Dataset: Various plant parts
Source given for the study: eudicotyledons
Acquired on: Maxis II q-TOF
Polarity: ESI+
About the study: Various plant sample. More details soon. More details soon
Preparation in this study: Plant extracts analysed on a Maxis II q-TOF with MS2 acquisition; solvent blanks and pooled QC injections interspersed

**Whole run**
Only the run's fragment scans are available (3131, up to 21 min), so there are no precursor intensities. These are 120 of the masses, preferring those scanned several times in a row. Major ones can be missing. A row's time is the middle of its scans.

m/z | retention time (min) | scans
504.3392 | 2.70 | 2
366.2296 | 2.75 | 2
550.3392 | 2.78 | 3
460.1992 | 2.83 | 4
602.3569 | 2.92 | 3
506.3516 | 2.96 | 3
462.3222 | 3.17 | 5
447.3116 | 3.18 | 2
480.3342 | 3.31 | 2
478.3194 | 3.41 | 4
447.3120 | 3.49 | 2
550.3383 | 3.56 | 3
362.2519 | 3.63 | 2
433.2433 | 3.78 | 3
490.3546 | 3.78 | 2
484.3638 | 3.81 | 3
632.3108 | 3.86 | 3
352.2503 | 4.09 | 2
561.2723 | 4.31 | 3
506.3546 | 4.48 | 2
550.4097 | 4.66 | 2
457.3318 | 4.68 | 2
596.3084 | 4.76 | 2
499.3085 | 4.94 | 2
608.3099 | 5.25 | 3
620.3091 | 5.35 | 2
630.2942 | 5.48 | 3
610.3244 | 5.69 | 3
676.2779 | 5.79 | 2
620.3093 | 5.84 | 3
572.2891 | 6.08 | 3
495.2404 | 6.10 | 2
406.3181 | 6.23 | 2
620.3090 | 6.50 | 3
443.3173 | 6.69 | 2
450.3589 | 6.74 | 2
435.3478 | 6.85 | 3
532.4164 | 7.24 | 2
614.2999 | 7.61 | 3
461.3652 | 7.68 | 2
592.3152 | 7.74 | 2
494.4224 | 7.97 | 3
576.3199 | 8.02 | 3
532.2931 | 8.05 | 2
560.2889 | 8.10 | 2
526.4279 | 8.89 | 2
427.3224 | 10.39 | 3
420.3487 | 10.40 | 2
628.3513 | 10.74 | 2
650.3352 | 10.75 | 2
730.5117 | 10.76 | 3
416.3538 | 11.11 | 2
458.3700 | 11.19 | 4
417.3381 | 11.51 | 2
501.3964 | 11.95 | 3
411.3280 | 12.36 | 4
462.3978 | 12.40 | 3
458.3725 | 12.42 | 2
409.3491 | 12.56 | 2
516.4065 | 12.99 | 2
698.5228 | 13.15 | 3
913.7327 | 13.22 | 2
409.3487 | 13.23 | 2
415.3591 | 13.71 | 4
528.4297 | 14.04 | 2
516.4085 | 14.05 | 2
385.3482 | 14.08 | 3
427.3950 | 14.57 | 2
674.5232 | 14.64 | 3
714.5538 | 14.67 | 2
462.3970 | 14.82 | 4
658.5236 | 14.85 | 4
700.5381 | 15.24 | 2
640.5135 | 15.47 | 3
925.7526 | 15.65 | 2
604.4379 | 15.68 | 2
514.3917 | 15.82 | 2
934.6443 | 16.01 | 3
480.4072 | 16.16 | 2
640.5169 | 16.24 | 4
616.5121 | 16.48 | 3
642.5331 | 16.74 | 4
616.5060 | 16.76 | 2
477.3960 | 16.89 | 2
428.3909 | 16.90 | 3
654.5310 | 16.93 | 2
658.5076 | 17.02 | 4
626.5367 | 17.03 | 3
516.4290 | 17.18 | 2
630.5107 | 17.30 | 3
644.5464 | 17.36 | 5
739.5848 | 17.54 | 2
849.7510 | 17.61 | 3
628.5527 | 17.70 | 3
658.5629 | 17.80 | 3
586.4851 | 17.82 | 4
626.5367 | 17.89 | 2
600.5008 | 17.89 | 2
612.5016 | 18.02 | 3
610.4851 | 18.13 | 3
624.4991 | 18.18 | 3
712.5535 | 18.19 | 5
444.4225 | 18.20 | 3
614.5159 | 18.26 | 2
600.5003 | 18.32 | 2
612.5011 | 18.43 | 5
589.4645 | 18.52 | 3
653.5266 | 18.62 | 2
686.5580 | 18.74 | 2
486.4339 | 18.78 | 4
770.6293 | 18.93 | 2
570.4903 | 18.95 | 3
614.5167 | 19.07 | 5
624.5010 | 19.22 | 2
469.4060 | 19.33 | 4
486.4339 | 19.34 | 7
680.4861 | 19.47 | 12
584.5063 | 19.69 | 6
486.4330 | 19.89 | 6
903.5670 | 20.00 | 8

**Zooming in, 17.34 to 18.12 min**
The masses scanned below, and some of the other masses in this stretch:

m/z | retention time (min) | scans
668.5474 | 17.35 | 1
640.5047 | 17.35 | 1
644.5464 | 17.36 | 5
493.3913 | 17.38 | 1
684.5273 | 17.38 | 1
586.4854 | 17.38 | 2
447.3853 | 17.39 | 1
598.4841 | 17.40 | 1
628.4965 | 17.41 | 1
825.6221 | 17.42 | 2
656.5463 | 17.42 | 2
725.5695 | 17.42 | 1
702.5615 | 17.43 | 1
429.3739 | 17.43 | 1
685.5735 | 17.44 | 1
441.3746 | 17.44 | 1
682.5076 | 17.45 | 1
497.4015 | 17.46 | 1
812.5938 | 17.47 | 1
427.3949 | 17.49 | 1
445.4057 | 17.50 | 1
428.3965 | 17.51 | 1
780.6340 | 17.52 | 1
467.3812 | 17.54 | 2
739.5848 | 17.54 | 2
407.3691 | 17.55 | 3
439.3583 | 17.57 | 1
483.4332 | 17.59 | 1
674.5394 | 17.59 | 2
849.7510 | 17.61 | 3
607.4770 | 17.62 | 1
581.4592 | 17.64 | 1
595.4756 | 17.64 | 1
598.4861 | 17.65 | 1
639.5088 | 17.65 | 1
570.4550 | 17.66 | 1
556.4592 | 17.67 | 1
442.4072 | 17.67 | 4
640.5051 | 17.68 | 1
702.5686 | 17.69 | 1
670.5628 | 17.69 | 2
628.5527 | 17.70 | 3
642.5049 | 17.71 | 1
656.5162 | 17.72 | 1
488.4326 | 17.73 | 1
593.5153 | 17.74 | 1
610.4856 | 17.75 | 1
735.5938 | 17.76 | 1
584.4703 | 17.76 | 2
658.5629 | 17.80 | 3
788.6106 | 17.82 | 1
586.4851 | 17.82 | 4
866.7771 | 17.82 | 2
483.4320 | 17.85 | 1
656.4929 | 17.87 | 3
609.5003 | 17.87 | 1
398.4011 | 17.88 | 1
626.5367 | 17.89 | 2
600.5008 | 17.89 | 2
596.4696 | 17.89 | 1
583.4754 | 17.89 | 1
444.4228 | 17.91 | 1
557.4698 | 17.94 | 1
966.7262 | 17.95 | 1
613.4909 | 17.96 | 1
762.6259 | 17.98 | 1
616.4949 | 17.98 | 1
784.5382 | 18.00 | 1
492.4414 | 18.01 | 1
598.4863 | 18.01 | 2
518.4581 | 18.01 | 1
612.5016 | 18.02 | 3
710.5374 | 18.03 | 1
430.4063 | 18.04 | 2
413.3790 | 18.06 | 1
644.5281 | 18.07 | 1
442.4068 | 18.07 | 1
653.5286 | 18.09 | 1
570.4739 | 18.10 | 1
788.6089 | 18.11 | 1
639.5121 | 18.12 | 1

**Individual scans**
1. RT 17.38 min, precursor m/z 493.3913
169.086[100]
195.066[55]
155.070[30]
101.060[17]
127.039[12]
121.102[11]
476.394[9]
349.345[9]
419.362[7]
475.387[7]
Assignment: Ion formula probably C30H53O5+. Estimated probability 0.52.
Peaks:
- m/z 101.060 C5H9O2+
- m/z 127.039 C6H7O3+
- m/z 155.070 C8H11O3+
- m/z 169.086 C9H13O3+
- m/z 195.066 C10H11O4+
- m/z 349.345 C24H45O+ (C6H8O4 lost)

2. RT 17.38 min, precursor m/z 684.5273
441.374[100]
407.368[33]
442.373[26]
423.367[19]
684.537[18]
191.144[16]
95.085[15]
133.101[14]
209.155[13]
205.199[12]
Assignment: Ion formula probably C42H70NO6+. A better scan would help confirm this. Estimated probability 0.61.
Peaks:
- m/z 95.085 C7H11+
- m/z 191.144 C13H19O+
- m/z 209.155 C13H21O2+
- m/z 407.368 C30H47+
- m/z 441.374 C30H49O2+

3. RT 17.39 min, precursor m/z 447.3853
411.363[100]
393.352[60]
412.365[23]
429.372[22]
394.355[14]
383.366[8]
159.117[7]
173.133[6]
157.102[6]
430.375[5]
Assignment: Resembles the [M+H]+ spectrum of cholestan-6-oxo-3,5-diol (LMST01010126) (CC(C)CCCC(C)C1CCC2C3CC(=O)C4(O)CC(O)CCC4(C)C3CCC12C, m/z 419.3520); the precursor differs by +C2H4. That gives C29H50O3 ([M+H]+). Treat the relationship as a lead only.
Peaks:
- m/z 159.117 C12H15+
- m/z 173.133 C13H17+
- m/z 383.366 C28H47+ (CH2O2 + H2O lost)
- m/z 393.352 C29H45+ (3 H2O lost)
- m/z 411.363 C29H47O+ (2 H2O lost)
- m/z 429.372 C29H49O2+ (H2O lost)

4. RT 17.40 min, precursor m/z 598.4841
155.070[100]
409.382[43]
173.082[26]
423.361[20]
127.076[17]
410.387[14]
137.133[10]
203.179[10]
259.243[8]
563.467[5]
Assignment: Likely formula C38H60O4 ([M+NH4]+, ion C38H64NO4+). Estimated probability 0.95.
Peaks:
- m/z 127.076 C7H11O2+
- m/z 137.133 C10H17+
- m/z 155.070 C8H11O3+
- m/z 173.082 C8H13O4+
- m/z 259.243 C19H31+
- m/z 409.382 C30H49+ (C8H15NO4 lost)
- m/z 423.361 C30H47O+ (C8H17NO3 lost)

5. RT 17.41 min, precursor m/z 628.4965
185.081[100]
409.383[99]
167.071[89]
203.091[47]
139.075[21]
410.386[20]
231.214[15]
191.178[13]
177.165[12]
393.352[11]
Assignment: Likely formula C39H62O5 ([M+NH4]+, ion C39H66NO5+). Estimated probability 0.82. Class: Prenol lipids.
Peaks:
- m/z 139.075 C8H11O2+
- m/z 167.071 C9H11O3+
- m/z 177.165 C13H21+
- m/z 185.081 C9H13O4+
- m/z 203.091 C9H15O5+
- m/z 393.352 C29H45+
- m/z 409.383 C30H49+

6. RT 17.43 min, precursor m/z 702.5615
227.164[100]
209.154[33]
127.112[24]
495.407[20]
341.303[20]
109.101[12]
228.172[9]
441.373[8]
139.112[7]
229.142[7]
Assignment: Low-mass fragments fit 139.112 C9H15O+, 127.112 C8H15O+, 109.101 C8H13+.

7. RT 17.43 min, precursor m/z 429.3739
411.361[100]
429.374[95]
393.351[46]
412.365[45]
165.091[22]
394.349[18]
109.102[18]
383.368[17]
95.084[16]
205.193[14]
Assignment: Likely formula C29H48O2 ([M+H]+, ion C29H49O2+). Estimated probability 0.75.
Peaks:
- m/z 109.102 C8H13+
- m/z 165.091 C10H13O2+
- m/z 383.368 C28H47+ (CH2O2 lost)
- m/z 393.351 C29H45+ (2 H2O lost)
- m/z 411.361 C29H47O+ (H2O lost)
- m/z 429.374 C29H49O2+ precursor
Possible structures for C29H48O2 [M+H]+ (probability):
- CCC(CCC(C)C1CCC2C3C(=O)C=C4CC(O)CCC4(C)C3CCC12C)C(C)C, p=0.06
- CCC(CCC(C)C1CCC2C3C(C=O)=C4CC(O)CCC4(C)C3CCC12C)C(C)C, p=0.06
- Stigmastane-3,6-dione, CCC(CCC(C)C1CCC2C3CC(=O)C4CC(=O)CCC4(C)C3CCC12C)C(C)C, p=0.04
- not listed, p=0.84

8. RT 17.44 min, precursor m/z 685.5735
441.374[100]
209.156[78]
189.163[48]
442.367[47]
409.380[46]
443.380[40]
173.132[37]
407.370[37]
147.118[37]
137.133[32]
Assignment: Low-mass fragments fit 173.132 C13H17+, 137.133 C10H17+.

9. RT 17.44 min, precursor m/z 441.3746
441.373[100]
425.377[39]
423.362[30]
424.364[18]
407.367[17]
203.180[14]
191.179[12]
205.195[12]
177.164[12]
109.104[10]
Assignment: Composition C30H49O2+; not identified further. Estimated probability 1.00.
Peaks:
- m/z 177.164 C13H21+
- m/z 205.195 C15H25+
- m/z 423.362 C30H47O+ (H2O lost)
- m/z 441.373 C30H49O2+ precursor

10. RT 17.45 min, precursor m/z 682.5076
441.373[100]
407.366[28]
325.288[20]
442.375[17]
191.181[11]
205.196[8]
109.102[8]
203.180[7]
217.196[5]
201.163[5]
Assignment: Likely formula C42H64O6 ([M+NH4]+, ion C42H68NO6+). Estimated probability 0.80.
Peaks:
- m/z 109.102 C8H13+
- m/z 201.163 C15H21+
- m/z 205.196 C15H25+
- m/z 217.196 C16H25+
- m/z 325.288 C24H37+
- m/z 407.366 C30H47+
- m/z 441.373 C30H49O2+

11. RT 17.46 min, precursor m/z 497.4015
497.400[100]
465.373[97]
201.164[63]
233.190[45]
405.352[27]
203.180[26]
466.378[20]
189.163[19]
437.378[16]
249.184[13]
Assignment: Formula C33H52O3 ([M+H]+), rings plus double bonds: 8. No structure assigned.
Peaks:
- m/z 201.164 C15H21+
- m/z 233.190 C16H25O+
- m/z 249.184 C16H25O2+
- m/z 405.352 C30H45+ (C3H8O3 lost)
- m/z 437.378 C31H49O+ (C2H4O2 lost)
- m/z 465.373 C32H49O2+ (CH4O lost)
- m/z 497.400 C33H53O3+ precursor

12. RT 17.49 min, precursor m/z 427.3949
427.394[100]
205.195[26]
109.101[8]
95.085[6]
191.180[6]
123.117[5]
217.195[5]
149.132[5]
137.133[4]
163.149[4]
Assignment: Likely formula C30H50O ([M+H]+, ion C30H51O+). Estimated probability 0.92.
Peaks:
- m/z 95.085 C7H11+
- m/z 109.101 C8H13+
- m/z 137.133 C10H17+
- m/z 205.195 C15H25+
- m/z 217.195 C16H25+
- m/z 427.394 C30H51O+ precursor

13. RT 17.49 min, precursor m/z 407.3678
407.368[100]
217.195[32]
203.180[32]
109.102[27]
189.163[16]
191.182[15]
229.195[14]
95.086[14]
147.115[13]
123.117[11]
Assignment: Composition C30H47+; not identified further. A better scan would help confirm this. Estimated probability 0.91.
Peaks:
- m/z 95.086 C7H11+
- m/z 109.102 C8H13+
- m/z 217.195 C16H25+ (C14H22 lost)
- m/z 229.195 C17H25+ (C13H22 lost)
- m/z 407.368 C30H47+ precursor

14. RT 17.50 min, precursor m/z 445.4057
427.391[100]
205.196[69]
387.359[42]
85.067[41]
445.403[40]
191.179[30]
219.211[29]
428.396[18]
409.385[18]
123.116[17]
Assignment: Composition C30H53O2+; not identified further. Estimated probability 1.00.
Peaks:
- m/z 205.196 C15H25+
- m/z 219.211 C16H27+
- m/z 409.385 C30H49+ (2 H2O lost)
- m/z 427.391 C30H51O+ (H2O lost)
- m/z 445.403 C30H53O2+ precursor

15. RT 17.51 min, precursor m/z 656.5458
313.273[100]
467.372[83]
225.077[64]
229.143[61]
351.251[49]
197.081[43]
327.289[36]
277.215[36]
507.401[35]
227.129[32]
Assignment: Ion formula probably C38H74NO7+.
Peaks:
- m/z 197.081 C10H13O4+
- m/z 225.077 C11H13O5+
- m/z 227.129 C12H19O4+
- m/z 229.143 C12H21O4+
- m/z 277.215 C18H29O2+
- m/z 313.273 C19H37O3+
- m/z 327.289 C20H39O3+
- m/z 351.251 C21H35O4+
- m/z 467.372 C28H51O5+ (C10H23NO2 lost)

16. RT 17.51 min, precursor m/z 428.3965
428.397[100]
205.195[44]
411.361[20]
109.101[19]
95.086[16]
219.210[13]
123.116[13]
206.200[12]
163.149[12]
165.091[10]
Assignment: Ion formula probably C30H51O+. What was isolated is the M+1 isotope of that ion. Estimated probability 0.74.

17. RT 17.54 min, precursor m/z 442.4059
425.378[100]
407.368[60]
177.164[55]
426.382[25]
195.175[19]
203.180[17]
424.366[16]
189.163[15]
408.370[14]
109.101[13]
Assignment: Likely formula C30H48O ([M+NH4]+, ion C30H52NO+). A better scan would help confirm this. Estimated probability 0.90.
Peaks:
- m/z 109.101 C8H13+
- m/z 177.164 C13H21+
- m/z 195.175 C13H23O+
- m/z 407.368 C30H47+ (H2O + NH3 lost)
- m/z 425.378 C30H49O+ (NH3 lost)

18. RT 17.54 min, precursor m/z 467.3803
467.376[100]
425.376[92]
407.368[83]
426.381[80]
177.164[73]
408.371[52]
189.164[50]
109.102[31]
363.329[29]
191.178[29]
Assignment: Low-mass fragments fit 109.102 C8H13+.

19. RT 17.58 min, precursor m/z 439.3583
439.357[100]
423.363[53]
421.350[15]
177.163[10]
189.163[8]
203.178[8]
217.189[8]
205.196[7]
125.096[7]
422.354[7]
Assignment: Composition C30H47O2+; not identified further.

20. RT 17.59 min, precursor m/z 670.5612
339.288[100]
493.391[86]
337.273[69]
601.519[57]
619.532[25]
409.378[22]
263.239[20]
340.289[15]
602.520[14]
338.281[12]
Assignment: Likely formula C39H72O7 ([M+NH4]+, ion C39H76NO7+).

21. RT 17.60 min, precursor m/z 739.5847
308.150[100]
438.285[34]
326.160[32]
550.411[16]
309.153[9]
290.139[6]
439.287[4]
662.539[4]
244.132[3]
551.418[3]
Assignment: Ranked ion formulas (unconfirmed): C42H79N2O8+ 0.31.

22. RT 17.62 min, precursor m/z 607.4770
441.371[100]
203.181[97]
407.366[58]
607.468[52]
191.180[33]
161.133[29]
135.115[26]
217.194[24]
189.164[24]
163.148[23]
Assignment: Composition C40H63O4+; not identified further. Estimated probability 1.00. Class: Prenol lipids.
Peaks:
- m/z 217.194 C16H25+
- m/z 407.366 C30H47+
- m/z 441.371 C30H49O2+ (C10H14O2 lost)
- m/z 607.468 C40H63O4+ precursor

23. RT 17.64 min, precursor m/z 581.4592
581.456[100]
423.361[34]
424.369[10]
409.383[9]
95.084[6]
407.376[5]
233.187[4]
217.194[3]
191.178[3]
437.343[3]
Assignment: Ion formula probably C38H61O4+. Estimated probability 0.81. Class: Prenol lipids.
Peaks:
- m/z 217.194 C16H25+
- m/z 409.383 C30H49+ (C8H12O4 lost)
- m/z 423.361 C30H47O+ (C8H14O3 lost)
- m/z 424.369 C30H48O+•
- m/z 437.343 C30H45O2+ (C8H16O2 lost)
- m/z 581.456 C38H61O4+ precursor

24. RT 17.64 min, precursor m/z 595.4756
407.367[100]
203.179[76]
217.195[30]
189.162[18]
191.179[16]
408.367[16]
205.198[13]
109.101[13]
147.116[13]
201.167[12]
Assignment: Ion formula probably C39H63O4+. Estimated probability 0.73.
Peaks:
- m/z 109.101 C8H13+
- m/z 217.195 C16H25+
- m/z 407.367 C30H47+ (C9H16O4 lost)

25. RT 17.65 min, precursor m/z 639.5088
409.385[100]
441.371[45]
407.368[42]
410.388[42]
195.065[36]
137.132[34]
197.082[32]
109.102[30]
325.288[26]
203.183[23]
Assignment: Low-mass fragments fit 137.132 C10H17+, 109.102 C8H13+.

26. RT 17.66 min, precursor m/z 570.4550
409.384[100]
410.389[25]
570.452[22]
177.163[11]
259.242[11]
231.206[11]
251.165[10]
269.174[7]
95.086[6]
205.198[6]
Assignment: Composition C36H60NO4+; not identified further. Estimated probability 0.93. Class: Prenol lipids.
Peaks:
- m/z 95.086 C7H11+
- m/z 177.163 C13H21+
- m/z 251.165 C15H23O3+
- m/z 259.242 C19H31+
- m/z 269.174 C15H25O4+
- m/z 409.384 C30H49+ (C6H11NO4 lost)
- m/z 570.452 C36H60NO4+ precursor

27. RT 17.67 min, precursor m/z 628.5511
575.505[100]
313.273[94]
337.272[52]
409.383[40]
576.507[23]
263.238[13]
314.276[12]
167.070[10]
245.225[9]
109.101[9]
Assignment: Ion formula probably C37H74NO6+.
Peaks:
- m/z 109.101 C8H13+
- m/z 167.070 C9H11O3+
- m/z 245.225 C18H29+
- m/z 263.238 C18H31O+
- m/z 313.273 C19H37O3+
- m/z 337.272 C21H37O3+
- m/z 575.505 C37H67O4+ (2 H2O + NH3 lost)

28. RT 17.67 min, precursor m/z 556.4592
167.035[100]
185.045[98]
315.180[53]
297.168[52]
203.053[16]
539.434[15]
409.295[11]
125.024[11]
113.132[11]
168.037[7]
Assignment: Likely formula C32H58O6 ([M+NH4]+, ion C32H62NO6+). Estimated probability 0.98.
Peaks:
- m/z 113.132 C8H17+
- m/z 125.024 C6H5O3+
- m/z 167.035 C8H7O4+
- m/z 185.045 C8H9O5+
- m/z 297.168 C16H25O5+
- m/z 315.180 C16H27O6+
- m/z 539.434 C32H59O6+ (NH3 lost)

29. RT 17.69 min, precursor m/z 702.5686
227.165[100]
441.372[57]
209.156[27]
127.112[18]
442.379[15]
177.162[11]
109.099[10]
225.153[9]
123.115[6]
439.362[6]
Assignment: Ion formula probably C43H76NO6+. A better scan would help confirm this. Estimated probability 0.70.
Peaks:
- m/z 127.112 C8H15O+
- m/z 227.165 C13H23O3+
- m/z 441.372 C30H49O2+
- m/z 442.379 C30H50O2+•

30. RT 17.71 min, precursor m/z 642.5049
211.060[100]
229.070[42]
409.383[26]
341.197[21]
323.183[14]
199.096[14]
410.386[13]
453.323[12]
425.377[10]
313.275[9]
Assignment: Not annotated.

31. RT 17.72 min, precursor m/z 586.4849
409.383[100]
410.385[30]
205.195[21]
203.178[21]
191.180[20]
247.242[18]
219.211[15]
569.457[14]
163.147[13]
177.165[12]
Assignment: [M+NH4]+ of C37H60O4; a weak lead is C=C(C)C1CCC2(C)CCC3(C)C(CCC4C5(C)CCC(OC(=O)CC(C)(C)CC(=O)O)C(C)(C)C5CCC43C)C12 or something close to it. Estimated probability 0.51. Class: Prenol lipids.
Peaks:
- m/z 177.165 C13H21+
- m/z 205.195 C15H25+
- m/z 219.211 C16H27+
- m/z 247.242 C18H31+
- m/z 409.383 C30H49+ (C7H15NO4 lost)
- m/z 569.457 C37H61O4+ (NH3 lost)
Possible structures for C37H60O4 [M+NH4]+ (probability):
- C=C(C)C1CCC2(C)CCC3(C)C(CCC4C5(C)CCC(OC(=O)CC(C)(C)CC(=O)O)C(C)(C)C5CCC43C)C12, p=0.27
- not listed, p=0.73

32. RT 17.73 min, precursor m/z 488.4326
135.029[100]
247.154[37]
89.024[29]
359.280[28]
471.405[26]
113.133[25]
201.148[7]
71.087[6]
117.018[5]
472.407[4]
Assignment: Likely formula C28H54O5 ([M+NH4]+, ion C28H58NO5+). Estimated probability 0.99.
Peaks:
- m/z 89.024 C3H5O3+
- m/z 113.133 C8H17+
- m/z 117.018 C4H5O4+
- m/z 135.029 C4H7O5+
- m/z 201.148 C11H21O3+
- m/z 247.154 C12H23O5+
- m/z 359.280 C20H39O5+ (C8H19N lost)
- m/z 471.405 C28H55O5+ (NH3 lost)

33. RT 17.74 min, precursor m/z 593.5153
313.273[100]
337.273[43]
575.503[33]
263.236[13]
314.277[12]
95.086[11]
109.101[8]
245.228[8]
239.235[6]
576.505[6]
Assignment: Likely formula C37H68O5 ([M+H]+, ion C37H69O5+). Estimated probability 0.98. Class: Glycerolipids.
Peaks:
- m/z 95.086 C7H11+
- m/z 109.101 C8H13+
- m/z 263.236 C18H31O+
- m/z 313.273 C19H37O3+
- m/z 337.273 C21H37O3+
- m/z 575.503 C37H67O4+ (H2O lost)

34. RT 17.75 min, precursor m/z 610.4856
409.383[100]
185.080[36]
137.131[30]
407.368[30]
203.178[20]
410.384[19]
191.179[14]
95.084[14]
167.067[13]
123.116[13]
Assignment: Likely formula C39H60O4 ([M+NH4]+, ion C39H64NO4+). Estimated probability 0.81.
Peaks:
- m/z 185.080 C9H13O4+
- m/z 407.368 C30H47+
- m/z 409.383 C30H49+

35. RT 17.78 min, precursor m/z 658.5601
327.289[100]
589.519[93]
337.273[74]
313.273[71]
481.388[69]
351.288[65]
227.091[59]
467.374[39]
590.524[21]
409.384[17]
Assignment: Ion formula probably C38H76NO7+.
Peaks:
- m/z 227.091 C11H15O5+
- m/z 313.273 C19H37O3+
- m/z 327.289 C20H39O3+
- m/z 337.273 C21H37O3+
- m/z 351.288 C22H39O3+

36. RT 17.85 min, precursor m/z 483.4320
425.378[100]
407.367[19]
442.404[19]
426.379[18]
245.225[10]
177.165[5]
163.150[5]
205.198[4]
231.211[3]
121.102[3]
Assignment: Ion formula probably C32H55N2O+. Estimated probability 0.55.
Peaks:
- m/z 407.367 C30H47+ (C2H8N2O lost)
- m/z 425.378 C30H49O+ (C2H6N2 lost)
- m/z 442.404 C30H52NO+ (C2H3N lost)

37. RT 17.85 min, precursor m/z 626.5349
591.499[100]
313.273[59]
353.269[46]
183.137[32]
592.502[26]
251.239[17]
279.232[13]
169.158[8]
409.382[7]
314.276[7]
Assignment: Ion formula probably C37H72NO6+.
Peaks:
- m/z 169.158 C11H21O+
- m/z 183.137 C11H19O2+
- m/z 279.232 C18H31O2+
- m/z 313.273 C19H37O3+
- m/z 353.269 C21H37O4+
- m/z 591.499 C37H67O5+ (H2O + NH3 lost)

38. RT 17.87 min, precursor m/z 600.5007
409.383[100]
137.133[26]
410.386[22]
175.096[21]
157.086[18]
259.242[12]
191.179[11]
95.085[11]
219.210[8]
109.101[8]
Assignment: Likely formula C38H62O4 ([M+NH4]+, ion C38H66NO4+). Estimated probability 0.98. Class: Prenol lipids.
Peaks:
- m/z 95.085 C7H11+
- m/z 109.101 C8H13+
- m/z 137.133 C10H17+
- m/z 157.086 C8H13O3+
- m/z 175.096 C8H15O4+
- m/z 219.210 C16H27+
- m/z 259.242 C19H31+
- m/z 409.383 C30H49+ (C8H17NO4 lost)

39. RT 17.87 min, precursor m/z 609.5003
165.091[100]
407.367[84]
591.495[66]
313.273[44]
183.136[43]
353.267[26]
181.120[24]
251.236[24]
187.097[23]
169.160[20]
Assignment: Low-mass fragments fit 169.160 C11H21O+.

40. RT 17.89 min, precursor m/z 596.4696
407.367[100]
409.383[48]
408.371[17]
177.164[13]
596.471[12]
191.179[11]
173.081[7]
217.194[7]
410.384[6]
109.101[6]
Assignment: Ion formula probably C38H62NO4+. Estimated probability 0.81.
Peaks:
- m/z 109.101 C8H13+
- m/z 173.081 C8H13O4+
- m/z 177.164 C13H21+
- m/z 217.194 C16H25+
- m/z 407.367 C30H47+ (C8H15NO4 lost)
- m/z 409.383 C30H49+ (C8H13NO4 lost)
- m/z 596.471 C38H62NO4+ precursor

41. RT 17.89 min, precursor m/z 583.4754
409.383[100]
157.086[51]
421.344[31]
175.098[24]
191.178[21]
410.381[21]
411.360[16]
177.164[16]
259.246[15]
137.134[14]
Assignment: Elutes with scan 38, and together they fit one molecule, C38H62O4, as [M+NH4]+ there and [M+H]+ here. That would make the ion C38H63O4+.
Peaks:
- m/z 157.086 C8H13O3+
- m/z 177.164 C13H21+
- m/z 409.383 C30H49+ (C8H14O4 lost)
- m/z 411.360 C29H47O+ (C9H16O3 lost)
- m/z 421.344 C30H45O+ (C8H18O3 lost)

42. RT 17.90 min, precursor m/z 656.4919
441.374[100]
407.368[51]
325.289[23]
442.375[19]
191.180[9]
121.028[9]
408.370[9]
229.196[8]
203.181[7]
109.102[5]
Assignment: Ion formula probably C40H66NO6+. Estimated probability 0.75.
Peaks:
- m/z 109.102 C8H13+
- m/z 121.028 C7H5O2+
- m/z 229.196 C17H25+
- m/z 325.289 C24H37+
- m/z 407.368 C30H47+
- m/z 441.374 C30H49O2+

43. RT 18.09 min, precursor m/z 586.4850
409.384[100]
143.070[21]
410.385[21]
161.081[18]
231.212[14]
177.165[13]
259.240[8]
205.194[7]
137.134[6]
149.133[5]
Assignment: [M+NH4]+ of C37H60O4; a weak lead is C=C(C)C1CCC2(C)CCC3(C)C(CCC4C5(C)CCC(OC(=O)CC(C)(C)CC(=O)O)C(C)(C)C5CCC43C)C12 or something close to it. Estimated probability 0.51. Class: Prenol lipids.
Peaks:
- m/z 143.070 C7H11O3+
- m/z 161.081 C7H13O4+
- m/z 177.165 C13H21+
- m/z 205.194 C15H25+
- m/z 231.212 C17H27+
- m/z 409.384 C30H49+ (C7H15NO4 lost)
Possible structures for C37H60O4 [M+NH4]+ (probability):
- C=C(C)C1CCC2(C)CCC3(C)C(CCC4C5(C)CCC(OC(=O)CC(C)(C)CC(=O)O)C(C)(C)C5CCC43C)C12, p=0.27
- not listed, p=0.73

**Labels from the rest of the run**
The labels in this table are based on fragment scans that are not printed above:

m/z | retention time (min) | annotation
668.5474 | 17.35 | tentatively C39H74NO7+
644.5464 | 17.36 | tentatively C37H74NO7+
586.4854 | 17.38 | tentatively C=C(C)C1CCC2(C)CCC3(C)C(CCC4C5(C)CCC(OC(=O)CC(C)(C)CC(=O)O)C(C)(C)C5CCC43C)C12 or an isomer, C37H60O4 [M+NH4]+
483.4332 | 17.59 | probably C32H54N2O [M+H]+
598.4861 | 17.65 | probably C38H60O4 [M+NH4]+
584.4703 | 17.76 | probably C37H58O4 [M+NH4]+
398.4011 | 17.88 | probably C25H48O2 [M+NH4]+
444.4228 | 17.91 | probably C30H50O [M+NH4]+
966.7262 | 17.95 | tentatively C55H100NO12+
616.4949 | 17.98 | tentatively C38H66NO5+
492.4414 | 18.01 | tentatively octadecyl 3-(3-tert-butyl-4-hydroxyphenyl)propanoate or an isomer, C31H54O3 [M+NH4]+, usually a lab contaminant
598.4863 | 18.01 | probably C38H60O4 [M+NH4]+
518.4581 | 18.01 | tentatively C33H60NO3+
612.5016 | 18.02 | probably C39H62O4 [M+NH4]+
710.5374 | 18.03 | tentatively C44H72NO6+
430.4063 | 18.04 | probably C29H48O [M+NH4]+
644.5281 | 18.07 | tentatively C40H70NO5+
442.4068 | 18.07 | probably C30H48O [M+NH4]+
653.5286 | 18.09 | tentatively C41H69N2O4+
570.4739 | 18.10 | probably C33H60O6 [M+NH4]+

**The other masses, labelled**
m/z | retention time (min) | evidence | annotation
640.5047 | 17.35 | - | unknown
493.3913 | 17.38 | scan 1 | tentatively C30H53O5+
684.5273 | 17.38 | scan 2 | tentatively C42H70NO6+
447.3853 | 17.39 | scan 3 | probably C29H50O3 [M+H]+
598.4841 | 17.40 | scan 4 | probably C38H60O4 [M+NH4]+
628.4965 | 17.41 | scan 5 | probably C39H62O5 [M+NH4]+
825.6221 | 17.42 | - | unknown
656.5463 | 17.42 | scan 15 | tentatively C38H74NO7+
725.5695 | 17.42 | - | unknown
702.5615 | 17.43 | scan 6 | unknown
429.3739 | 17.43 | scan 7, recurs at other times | probably C29H48O2 [M+H]+ (perhaps background, or a peak's tail)
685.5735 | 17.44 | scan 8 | unknown
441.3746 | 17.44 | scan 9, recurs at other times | C30H49O2+ (perhaps background, or a peak's tail)
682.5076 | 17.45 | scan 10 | probably C42H64O6 [M+NH4]+
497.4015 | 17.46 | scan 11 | probably C33H52O3 [M+H]+
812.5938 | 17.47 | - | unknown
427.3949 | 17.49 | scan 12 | probably C30H50O [M+H]+
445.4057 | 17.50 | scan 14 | C30H53O2+
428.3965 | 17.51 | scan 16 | perhaps an isotope peak of C30H51O+
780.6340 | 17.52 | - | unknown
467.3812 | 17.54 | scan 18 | unknown
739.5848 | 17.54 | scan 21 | unknown
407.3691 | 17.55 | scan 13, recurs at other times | probably C30H47+ (perhaps background, or a peak's tail)
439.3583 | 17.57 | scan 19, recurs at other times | probably C30H47O2+ (perhaps background, or a peak's tail)
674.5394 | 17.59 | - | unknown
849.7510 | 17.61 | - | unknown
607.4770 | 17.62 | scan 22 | C40H63O4+
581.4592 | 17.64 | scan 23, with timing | probably [M+H]+ of the molecule that gives 598.4861 (C38H60O4)
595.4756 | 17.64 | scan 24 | tentatively C39H63O4+
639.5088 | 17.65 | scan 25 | unknown
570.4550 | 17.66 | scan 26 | C36H60NO4+
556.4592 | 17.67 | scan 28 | probably C32H58O6 [M+NH4]+
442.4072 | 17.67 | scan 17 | probably C30H48O [M+NH4]+
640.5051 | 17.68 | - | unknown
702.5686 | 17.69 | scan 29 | tentatively C43H76NO6+
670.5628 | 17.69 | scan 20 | probably C39H72O7 [M+NH4]+
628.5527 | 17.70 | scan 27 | tentatively C37H74NO6+
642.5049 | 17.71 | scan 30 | unknown
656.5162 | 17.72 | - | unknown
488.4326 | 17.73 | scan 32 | probably C28H54O5 [M+NH4]+
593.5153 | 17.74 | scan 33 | probably C37H68O5 [M+H]+
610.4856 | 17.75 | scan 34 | probably C39H60O4 [M+NH4]+
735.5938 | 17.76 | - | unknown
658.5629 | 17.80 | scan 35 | tentatively C38H76NO7+
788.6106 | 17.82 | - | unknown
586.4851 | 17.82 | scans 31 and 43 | tentatively C=C(C)C1CCC2(C)CCC3(C)C(CCC4C5(C)CCC(OC(=O)CC(C)(C)CC(=O)O)C(C)(C)C5CCC43C)C12 or an isomer, C37H60O4 [M+NH4]+
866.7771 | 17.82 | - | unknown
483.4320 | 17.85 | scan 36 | tentatively C32H55N2O+
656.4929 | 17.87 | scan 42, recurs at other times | tentatively C40H66NO6+ (perhaps background, or a peak's tail)
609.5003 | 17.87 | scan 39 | unknown
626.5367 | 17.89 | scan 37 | tentatively C37H72NO6+
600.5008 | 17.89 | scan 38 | probably C38H62O4 [M+NH4]+
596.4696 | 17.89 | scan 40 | tentatively C38H62NO4+
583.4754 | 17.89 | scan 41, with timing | probably [M+H]+ of the molecule that gives 600.5008 (C38H62O4)
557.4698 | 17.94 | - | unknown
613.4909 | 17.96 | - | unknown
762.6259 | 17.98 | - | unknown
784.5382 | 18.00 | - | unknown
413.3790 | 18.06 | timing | probably [M+H]+ of the molecule that gives 430.4063 (C29H48O)
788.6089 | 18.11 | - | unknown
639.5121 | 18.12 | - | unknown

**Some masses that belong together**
- At 17.65 min, 2 masses probably come from one molecule, C38H60O4: 598.4861 [M+NH4]+ and 581.4592 [M+H]+.
- At 17.89 min, 2 masses probably come from one molecule, C38H62O4: 600.5008 [M+NH4]+ and 583.4754 [M+H]+.
- At 18.04 min, 2 masses probably come from one molecule, C29H48O: 430.4063 [M+NH4]+ and 413.3790 [M+H]+.